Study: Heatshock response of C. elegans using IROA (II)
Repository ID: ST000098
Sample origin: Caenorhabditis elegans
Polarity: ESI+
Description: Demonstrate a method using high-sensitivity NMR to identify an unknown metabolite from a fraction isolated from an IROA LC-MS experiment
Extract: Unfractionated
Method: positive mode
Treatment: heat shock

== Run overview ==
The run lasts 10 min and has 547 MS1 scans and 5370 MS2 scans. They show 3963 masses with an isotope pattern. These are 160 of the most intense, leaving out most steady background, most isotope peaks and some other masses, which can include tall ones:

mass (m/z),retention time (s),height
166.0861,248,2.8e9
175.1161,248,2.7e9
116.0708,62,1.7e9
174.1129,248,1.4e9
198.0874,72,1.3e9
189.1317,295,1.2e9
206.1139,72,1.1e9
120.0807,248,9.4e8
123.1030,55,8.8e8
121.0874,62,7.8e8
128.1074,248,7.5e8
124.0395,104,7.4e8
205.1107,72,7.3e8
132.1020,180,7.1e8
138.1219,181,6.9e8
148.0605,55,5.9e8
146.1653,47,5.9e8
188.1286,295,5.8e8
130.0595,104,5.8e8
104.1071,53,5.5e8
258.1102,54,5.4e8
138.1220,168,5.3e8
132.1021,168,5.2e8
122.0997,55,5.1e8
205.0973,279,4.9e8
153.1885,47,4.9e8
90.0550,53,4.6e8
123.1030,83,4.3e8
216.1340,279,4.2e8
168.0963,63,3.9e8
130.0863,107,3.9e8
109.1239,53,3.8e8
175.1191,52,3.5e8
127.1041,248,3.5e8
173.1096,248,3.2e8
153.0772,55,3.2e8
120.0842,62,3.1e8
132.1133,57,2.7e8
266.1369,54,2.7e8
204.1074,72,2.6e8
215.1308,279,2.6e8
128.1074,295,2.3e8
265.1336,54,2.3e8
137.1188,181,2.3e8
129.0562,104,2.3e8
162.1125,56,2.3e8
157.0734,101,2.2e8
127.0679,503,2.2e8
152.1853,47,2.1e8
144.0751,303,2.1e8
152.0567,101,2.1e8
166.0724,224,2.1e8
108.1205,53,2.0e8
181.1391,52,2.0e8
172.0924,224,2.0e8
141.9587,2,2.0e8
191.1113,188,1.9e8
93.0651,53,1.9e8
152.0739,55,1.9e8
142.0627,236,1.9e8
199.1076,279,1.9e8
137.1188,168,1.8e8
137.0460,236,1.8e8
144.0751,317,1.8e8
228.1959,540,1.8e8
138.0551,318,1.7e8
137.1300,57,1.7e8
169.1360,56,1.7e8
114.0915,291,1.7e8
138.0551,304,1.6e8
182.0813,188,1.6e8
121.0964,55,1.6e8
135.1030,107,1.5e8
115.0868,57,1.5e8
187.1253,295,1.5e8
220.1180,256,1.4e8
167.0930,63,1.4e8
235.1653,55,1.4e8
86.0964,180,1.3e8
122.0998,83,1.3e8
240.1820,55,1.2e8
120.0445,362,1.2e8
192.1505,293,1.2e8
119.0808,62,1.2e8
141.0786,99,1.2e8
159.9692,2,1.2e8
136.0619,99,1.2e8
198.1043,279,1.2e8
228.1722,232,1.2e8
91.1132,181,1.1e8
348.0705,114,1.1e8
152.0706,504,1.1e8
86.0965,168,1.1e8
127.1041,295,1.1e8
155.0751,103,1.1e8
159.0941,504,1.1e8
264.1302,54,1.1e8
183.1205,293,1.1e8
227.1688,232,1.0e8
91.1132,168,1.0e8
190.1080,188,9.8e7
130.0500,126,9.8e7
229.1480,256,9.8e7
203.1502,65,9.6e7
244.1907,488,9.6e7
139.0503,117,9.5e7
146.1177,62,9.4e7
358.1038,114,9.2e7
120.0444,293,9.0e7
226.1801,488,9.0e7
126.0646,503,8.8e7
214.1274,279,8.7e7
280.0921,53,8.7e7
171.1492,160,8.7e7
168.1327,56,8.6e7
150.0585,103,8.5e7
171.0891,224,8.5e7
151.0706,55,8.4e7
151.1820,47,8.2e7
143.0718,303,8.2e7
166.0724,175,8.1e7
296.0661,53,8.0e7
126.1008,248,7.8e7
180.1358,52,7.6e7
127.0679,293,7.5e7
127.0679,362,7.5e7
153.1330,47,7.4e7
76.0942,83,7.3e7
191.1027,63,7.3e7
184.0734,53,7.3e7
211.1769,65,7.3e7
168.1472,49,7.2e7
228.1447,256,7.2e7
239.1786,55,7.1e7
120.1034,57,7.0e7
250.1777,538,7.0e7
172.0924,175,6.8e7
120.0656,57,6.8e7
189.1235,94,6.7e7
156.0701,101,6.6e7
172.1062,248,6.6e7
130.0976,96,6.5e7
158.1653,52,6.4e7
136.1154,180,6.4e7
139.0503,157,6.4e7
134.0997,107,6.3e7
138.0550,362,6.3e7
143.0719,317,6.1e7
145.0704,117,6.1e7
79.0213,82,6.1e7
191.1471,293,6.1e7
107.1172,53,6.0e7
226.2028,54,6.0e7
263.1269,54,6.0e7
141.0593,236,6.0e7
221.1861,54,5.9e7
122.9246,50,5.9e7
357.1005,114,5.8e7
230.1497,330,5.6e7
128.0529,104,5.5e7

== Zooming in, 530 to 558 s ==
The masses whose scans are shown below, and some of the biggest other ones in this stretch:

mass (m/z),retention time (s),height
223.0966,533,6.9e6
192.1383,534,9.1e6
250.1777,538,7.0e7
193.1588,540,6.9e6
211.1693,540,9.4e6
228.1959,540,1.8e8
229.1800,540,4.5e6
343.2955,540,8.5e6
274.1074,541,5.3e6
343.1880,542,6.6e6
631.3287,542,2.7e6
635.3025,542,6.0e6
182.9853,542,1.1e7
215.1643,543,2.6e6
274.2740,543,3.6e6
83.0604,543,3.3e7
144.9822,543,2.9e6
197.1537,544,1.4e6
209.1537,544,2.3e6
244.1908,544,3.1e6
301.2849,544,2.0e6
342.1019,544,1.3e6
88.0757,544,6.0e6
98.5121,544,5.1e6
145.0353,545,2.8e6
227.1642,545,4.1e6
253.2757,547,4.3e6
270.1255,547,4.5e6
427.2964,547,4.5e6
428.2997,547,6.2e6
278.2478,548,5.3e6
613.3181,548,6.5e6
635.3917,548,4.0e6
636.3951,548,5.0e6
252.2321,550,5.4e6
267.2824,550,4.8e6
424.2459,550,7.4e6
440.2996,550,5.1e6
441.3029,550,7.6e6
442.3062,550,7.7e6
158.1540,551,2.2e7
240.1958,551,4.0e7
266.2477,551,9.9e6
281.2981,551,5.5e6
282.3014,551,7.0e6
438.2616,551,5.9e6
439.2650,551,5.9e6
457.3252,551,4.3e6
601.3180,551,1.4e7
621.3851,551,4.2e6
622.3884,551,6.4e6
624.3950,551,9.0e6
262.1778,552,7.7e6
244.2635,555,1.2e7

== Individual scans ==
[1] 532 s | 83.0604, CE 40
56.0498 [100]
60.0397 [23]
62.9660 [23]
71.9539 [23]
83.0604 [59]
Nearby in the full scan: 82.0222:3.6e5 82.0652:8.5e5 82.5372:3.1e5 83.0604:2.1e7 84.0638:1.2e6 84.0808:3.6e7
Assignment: Ion C4H7N2+, likely [M+H]+ of C4H6N2; structure open.
Possible structures for C4H6N2 [M+H]+ (probability):
- 0.41 Fomepizole, Cc1cn[nH]c1
- 0.08 1-Methylimidazole, Cn1ccnc1
- 0.04 4-methylimidazole, Cc1cnc[nH]1
- 0.47 something else
Peak formulas, by exact mass:
- 56.0498 = C3H6N+ (HCN lost)
- 83.0604 = C4H7N2+ (precursor)

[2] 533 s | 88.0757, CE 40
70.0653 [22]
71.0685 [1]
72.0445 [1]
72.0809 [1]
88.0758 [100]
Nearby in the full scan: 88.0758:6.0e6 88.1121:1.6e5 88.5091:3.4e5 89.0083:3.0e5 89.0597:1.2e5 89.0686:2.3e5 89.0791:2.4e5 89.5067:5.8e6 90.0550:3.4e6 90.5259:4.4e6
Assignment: Ion formula C4H10NO+; adduct and structure open.
Peak formulas, by exact mass:
- 70.0653 = C4H8N+ (H2O lost)
- 88.0758 = C4H10NO+ (precursor)

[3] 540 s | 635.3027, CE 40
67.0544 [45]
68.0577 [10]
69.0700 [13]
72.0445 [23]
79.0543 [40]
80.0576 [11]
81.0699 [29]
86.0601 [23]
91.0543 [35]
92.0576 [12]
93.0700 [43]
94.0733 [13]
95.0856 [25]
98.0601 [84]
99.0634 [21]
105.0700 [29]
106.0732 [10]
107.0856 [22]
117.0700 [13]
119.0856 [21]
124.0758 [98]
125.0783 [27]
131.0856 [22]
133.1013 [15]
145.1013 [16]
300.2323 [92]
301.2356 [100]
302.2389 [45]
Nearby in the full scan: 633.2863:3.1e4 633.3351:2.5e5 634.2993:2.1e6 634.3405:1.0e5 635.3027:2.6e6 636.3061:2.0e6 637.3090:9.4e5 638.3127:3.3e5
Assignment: Low-mass fragments fit 145.1013 C11H13+, 133.1013 C10H13+, 131.0856 C10H11+, 124.0758 C7H10NO+, 119.0856 C9H11+, 117.0700 C9H9+, 107.0856 C8H11+, 105.0700 C8H9+, 98.0601 C5H8NO+, 95.0856 C7H11+, 93.0700 C7H9+, 91.0543 C7H7+, 86.0601 C4H8NO+, 81.0699 C6H9+, 79.0543 C6H7+, 72.0445 C3H6NO+, 69.0700 C5H9+, 67.0544 C5H7+.

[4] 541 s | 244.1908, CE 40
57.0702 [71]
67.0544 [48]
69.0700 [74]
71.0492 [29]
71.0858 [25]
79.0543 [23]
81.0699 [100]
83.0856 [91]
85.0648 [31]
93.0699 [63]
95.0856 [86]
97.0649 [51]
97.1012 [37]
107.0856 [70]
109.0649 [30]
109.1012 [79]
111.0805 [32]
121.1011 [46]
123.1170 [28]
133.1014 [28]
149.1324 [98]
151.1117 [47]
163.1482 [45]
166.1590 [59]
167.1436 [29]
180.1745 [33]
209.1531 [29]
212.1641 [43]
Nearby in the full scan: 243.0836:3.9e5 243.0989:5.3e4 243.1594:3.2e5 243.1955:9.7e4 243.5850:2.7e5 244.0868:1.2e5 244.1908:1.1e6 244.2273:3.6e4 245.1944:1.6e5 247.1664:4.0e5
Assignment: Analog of Brassylic acid (O=C(O)CCCCCCCCCCCC(=O)O); mass difference -0.9840, +HN -O. Likely C13H25NO3, observed as [M+H]+. The formula is firmer than the structure.
Peak formulas, by exact mass:
- 57.0702 = C4H9+
- 67.0544 = C5H7+
- 69.0700 = C5H9+
- 71.0492 = C4H7O+
- 71.0858 = C5H11+
- 79.0543 = C6H7+
- 81.0699 = C6H9+
- 83.0856 = C6H11+
- 85.0648 = C5H9O+
- 93.0699 = C7H9+
- 95.0856 = C7H11+
- 97.0649 = C6H9O+
- 97.1012 = C7H13+
- 107.0856 = C8H11+
- 109.1012 = C8H13+
- 111.0805 = C7H11O+
- 121.1011 = C9H13+
- 123.1170 = C9H15+
- 149.1324 = C11H17+
- 163.1482 = C12H19+
- 180.1745 = C12H22N+ (CH2O2 + H2O lost)
- 209.1531 = C13H21O2+ (H2O + NH3 lost)

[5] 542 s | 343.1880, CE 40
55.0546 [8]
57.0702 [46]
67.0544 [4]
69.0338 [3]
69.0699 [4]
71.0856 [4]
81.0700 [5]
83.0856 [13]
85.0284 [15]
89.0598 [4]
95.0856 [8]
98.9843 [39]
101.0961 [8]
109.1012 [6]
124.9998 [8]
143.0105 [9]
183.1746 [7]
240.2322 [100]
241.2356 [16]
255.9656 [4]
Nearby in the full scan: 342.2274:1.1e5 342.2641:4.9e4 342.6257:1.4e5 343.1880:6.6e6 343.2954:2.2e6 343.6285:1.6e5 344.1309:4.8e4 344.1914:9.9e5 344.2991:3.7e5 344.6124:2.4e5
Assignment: Ion formula probably C14H32O7P+. Much of the strong signal is not assigned to this ion.

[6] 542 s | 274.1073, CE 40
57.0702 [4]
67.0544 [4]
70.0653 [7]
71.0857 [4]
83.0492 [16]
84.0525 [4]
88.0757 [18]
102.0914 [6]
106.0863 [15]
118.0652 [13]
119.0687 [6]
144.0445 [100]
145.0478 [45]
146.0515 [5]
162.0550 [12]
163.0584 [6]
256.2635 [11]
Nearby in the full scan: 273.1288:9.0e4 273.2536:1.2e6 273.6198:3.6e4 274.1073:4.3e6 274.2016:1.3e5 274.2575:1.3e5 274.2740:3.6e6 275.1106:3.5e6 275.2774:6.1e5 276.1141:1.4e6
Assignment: Low-mass fragments fit 118.0652 C8H8N+, 106.0863 C4H12NO2+, 102.0914 C5H12NO+, 88.0757 C4H10NO+, 83.0492 C5H7O+, 70.0653 C4H8N+.

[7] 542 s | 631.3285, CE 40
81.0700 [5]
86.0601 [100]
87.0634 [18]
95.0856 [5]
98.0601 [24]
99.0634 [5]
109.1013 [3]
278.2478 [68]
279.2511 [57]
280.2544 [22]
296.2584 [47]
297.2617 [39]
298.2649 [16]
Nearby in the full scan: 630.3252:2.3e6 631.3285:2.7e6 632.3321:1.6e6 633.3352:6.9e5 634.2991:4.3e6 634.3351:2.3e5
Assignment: Low-mass fragments fit 98.0601 C5H8NO+, 95.0856 C7H11+, 86.0601 C4H8NO+.

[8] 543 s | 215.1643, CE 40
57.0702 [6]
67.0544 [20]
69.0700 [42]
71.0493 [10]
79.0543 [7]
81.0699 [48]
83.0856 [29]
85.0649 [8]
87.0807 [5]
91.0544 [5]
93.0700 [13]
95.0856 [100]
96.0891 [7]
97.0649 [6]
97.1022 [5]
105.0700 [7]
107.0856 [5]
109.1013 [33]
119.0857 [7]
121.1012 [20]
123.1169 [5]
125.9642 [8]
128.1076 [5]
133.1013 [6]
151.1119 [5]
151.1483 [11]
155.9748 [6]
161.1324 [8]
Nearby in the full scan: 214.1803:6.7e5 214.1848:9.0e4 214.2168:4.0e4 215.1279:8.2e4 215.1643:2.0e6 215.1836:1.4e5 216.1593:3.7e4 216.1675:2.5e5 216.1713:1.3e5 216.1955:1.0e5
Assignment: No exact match. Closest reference: Dodecanedioic acid, O=C(O)CCCCCCCCCCC(=O)O ([M+H-H2O]+ 213.1485), shifted by +2.0157 (+H2). Ion formula C12H23O3+. Probably two more hydrogens (a reduced form); the site is not known. The link is tentative.
Peak formulas, by exact mass:
- 57.0702 = C4H9+
- 67.0544 = C5H7+
- 69.0700 = C5H9+
- 71.0493 = C4H7O+
- 79.0543 = C6H7+
- 81.0699 = C6H9+
- 83.0856 = C6H11+
- 85.0649 = C5H9O+
- 87.0807 = C5H11O+
- 91.0544 = C7H7+
- 93.0700 = C7H9+
- 95.0856 = C7H11+
- 97.0649 = C6H9O+
- 97.1022 = C7H13+
- 105.0700 = C8H9+
- 107.0856 = C8H11+
- 109.1013 = C8H13+
- 119.0857 = C9H11+
- 121.1012 = C9H13+
- 123.1169 = C9H15+ (C3H8O3 lost)
- 133.1013 = C10H13+
- 151.1119 = C10H15O+
- 151.1483 = C11H19+ (CH2O2 + H2O lost)
- 161.1324 = C12H17+ (3 H2O lost)

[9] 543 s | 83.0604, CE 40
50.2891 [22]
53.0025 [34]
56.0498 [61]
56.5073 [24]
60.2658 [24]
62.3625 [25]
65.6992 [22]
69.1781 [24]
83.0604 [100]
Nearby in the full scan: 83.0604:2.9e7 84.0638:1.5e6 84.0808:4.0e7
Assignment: Ion C4H7N2+, likely [M+H]+ of C4H6N2; structure open. Much of the strong signal is not assigned to this ion.

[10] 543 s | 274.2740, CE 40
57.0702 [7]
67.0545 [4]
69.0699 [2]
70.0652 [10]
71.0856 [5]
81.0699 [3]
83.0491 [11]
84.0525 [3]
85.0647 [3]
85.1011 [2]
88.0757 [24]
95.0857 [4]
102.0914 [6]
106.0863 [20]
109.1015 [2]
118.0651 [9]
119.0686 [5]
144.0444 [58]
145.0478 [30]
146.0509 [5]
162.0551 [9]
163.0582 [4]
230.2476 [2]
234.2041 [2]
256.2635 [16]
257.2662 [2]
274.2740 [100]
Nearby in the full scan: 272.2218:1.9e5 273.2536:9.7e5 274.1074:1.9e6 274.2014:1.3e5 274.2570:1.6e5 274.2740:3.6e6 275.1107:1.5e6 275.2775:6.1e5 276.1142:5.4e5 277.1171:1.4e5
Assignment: Ion formula C16H36NO2+; adduct and structure open.

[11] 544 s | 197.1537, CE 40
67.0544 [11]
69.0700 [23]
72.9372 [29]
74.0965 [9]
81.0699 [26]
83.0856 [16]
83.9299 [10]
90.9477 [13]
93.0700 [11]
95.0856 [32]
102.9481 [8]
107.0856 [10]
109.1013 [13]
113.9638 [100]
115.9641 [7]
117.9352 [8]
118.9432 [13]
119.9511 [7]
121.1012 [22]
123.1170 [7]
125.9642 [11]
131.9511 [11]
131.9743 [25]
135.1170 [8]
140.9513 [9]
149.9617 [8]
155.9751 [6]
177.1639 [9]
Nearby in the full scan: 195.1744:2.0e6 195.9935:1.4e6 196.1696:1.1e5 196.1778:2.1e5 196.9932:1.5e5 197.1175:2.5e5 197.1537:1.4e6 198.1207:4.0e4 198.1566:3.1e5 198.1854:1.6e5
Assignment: Ion formula C12H21O2+; adduct and structure open. Much of the strong signal is not assigned to this ion.

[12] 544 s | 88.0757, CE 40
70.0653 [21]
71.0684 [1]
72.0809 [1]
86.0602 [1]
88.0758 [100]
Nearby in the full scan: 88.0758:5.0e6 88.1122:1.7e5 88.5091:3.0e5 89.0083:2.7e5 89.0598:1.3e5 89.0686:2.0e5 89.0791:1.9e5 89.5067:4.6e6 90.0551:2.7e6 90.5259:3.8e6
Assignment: Ion formula C4H10NO+; adduct and structure open.
Peak formulas, by exact mass:
- 70.0653 = C4H8N+ (H2O lost)
- 88.0758 = C4H10NO+ (precursor)

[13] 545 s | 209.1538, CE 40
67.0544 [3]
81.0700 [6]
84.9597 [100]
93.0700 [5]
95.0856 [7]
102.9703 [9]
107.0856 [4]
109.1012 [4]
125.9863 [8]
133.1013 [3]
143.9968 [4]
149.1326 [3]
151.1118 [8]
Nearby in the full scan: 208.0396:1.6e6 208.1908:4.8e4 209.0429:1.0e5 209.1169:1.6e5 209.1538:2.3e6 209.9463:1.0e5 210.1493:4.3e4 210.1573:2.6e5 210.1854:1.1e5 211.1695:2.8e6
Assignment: Ion C13H21O2+, likely [M+H]+ of C13H20O2; structure open. Much of the strong signal is not assigned to this ion.

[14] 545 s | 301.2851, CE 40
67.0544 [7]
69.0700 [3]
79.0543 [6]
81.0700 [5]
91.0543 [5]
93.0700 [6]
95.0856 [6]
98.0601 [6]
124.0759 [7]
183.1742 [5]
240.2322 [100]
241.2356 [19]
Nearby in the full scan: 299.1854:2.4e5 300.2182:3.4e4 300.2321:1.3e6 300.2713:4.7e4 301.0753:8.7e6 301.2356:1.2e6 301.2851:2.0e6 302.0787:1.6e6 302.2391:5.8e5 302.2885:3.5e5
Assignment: [M+H]+ of C17H36N2O2; probably lauramidopropyl dimethylamine oxide, CCCCCCCCCCCC(=O)NCCC[N+](C)(C)[O-] or a near isomer. Class: Fatty Acyls. The spectrum may be mixed.
Peak formulas, by exact mass:
- 67.0544 = C5H7+
- 79.0543 = C6H7+
- 81.0700 = C6H9+
- 91.0543 = C7H7+
- 93.0700 = C7H9+
- 95.0856 = C7H11+
- 98.0601 = C5H8NO+
- 124.0759 = C7H10NO+
- 183.1742 = C12H23O+
- 240.2322 = C15H30NO+ (C2H7NO lost)

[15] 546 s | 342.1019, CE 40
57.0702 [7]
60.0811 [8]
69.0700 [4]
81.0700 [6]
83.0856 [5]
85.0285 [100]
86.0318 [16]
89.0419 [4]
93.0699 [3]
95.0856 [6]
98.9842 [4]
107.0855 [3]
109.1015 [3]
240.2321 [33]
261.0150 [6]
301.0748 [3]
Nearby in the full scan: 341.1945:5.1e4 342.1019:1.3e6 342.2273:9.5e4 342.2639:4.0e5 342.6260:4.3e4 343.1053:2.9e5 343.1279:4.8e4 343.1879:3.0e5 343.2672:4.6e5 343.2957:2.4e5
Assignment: Low-mass fragments fit 95.0856 C7H11+, 85.0285 C4H5O2+, 83.0856 C6H11+, 81.0700 C6H9+, 60.0811 C3H10N+, 57.0702 C4H9+.

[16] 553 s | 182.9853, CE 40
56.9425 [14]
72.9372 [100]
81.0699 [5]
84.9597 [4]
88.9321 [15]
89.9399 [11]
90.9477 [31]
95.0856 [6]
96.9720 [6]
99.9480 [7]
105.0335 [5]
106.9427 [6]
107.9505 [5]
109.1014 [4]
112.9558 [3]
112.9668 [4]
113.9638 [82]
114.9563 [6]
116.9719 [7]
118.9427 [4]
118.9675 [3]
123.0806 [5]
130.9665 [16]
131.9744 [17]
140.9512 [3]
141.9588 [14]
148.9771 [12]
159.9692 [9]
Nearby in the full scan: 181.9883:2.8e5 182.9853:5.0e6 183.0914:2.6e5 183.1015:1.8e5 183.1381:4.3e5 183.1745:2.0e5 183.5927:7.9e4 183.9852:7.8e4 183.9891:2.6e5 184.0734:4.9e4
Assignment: Reads as inorganic or metal-containing ion.

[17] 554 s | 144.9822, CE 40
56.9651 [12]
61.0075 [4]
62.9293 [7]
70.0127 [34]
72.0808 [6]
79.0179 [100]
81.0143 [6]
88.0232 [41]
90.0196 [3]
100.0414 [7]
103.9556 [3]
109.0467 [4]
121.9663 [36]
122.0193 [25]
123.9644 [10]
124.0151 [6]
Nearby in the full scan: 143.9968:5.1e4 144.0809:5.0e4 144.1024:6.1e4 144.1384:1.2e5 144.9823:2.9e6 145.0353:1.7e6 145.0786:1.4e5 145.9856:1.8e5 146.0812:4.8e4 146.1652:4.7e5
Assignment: Not annotated.

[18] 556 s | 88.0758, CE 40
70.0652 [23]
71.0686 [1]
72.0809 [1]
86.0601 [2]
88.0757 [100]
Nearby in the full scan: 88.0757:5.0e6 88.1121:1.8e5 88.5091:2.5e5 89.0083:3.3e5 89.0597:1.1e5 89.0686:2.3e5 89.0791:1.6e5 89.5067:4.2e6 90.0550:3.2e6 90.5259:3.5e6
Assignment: Ion C4H10NO+, likely [M+H]+ of C4H9NO; structure open.
Peak formulas, by exact mass:
- 70.0652 = C4H8N+ (H2O lost)
- 88.0757 = C4H10NO+ (precursor)

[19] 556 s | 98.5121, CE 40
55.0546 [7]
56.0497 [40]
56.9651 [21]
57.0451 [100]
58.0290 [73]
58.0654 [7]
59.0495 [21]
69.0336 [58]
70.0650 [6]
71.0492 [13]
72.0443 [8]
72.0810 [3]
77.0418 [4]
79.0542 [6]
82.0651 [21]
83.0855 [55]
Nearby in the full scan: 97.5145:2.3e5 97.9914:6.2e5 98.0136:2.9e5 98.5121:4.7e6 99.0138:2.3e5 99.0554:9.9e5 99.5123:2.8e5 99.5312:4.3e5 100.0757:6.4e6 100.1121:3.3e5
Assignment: Unassigned.

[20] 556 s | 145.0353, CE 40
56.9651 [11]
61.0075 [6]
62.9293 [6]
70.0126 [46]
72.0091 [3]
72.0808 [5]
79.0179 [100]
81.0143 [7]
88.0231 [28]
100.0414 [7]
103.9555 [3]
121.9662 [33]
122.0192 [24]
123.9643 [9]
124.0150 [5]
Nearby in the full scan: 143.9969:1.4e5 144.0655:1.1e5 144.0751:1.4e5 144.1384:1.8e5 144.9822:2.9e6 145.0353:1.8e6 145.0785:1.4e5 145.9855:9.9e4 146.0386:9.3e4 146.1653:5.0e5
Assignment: Low-mass fragments fit 79.0179 C5H3O+. The spectrum may be mixed.

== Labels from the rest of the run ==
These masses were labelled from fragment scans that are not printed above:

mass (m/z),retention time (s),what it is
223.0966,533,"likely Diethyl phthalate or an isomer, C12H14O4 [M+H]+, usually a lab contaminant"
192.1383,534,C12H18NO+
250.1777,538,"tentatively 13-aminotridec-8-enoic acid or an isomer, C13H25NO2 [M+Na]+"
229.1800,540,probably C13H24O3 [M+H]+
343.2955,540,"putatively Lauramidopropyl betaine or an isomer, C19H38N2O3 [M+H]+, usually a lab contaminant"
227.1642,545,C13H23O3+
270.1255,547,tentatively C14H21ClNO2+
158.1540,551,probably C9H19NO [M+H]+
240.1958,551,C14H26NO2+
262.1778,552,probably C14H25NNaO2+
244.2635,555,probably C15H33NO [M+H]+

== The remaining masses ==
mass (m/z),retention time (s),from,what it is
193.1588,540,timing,probably [M+H-2H2O]+ of the molecule that gives 229.1800 (C13H24O3)
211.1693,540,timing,probably [M+H-H2O]+ of the molecule that gives 229.1800 (C13H24O3)
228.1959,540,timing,probably [M+H]+ of the molecule that gives 250.1777 (tentatively 13-aminotridec-8-enoic acid or an isomer)
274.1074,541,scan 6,no label
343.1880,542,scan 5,tentatively C14H32O7P+ (the spectrum may be mixed)
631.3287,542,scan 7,no label
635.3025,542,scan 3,no label
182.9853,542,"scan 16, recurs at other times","probably an inorganic or metal-containing ion (perhaps background, or a peak's tail)"
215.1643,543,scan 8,C12H23O3+
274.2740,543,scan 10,probably C16H36NO2+
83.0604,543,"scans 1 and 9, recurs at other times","probably C4H6N2 [M+H]+ (perhaps background, or a peak's tail)"
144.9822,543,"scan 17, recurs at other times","no label (perhaps background, or a peak's tail)"
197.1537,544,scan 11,probably C12H21O2+ (the spectrum may be mixed)
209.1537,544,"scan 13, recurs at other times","probably C13H20O2 [M+H]+ (the spectrum may be mixed) (perhaps background, or a peak's tail)"
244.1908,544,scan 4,probably C13H25NO3 [M+H]+
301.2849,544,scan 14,"likely lauramidopropyl dimethylamine oxide or an isomer, C17H36N2O2 [M+H]+ (the spectrum may be mixed), usually a lab contaminant"
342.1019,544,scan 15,no label
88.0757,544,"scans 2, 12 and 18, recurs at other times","probably C4H9NO [M+H]+ (perhaps background, or a peak's tail)"
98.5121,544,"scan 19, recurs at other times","no label (perhaps background, or a peak's tail)"
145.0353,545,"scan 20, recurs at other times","no label (perhaps background, or a peak's tail)"
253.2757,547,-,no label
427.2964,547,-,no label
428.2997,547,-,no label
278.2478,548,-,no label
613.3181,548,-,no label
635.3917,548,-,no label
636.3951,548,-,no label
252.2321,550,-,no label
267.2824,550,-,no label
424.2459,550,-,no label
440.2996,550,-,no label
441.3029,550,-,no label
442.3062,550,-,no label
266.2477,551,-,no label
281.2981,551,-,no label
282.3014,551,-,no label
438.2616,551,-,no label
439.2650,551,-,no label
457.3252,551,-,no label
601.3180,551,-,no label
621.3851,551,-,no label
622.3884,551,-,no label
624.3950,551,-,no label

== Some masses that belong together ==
- At 538 s, 2 masses probably come from one molecule, tentatively 13-aminotridec-8-enoic acid or an isomer (C13H25NO2): 250.1777 [M+Na]+ and 228.1959 [M+H]+.
- At 540 s, 3 masses probably come from one molecule, C13H24O3: 229.1800 [M+H]+, 211.1693 [M+H-H2O]+ and 193.1588 [M+H-2H2O]+.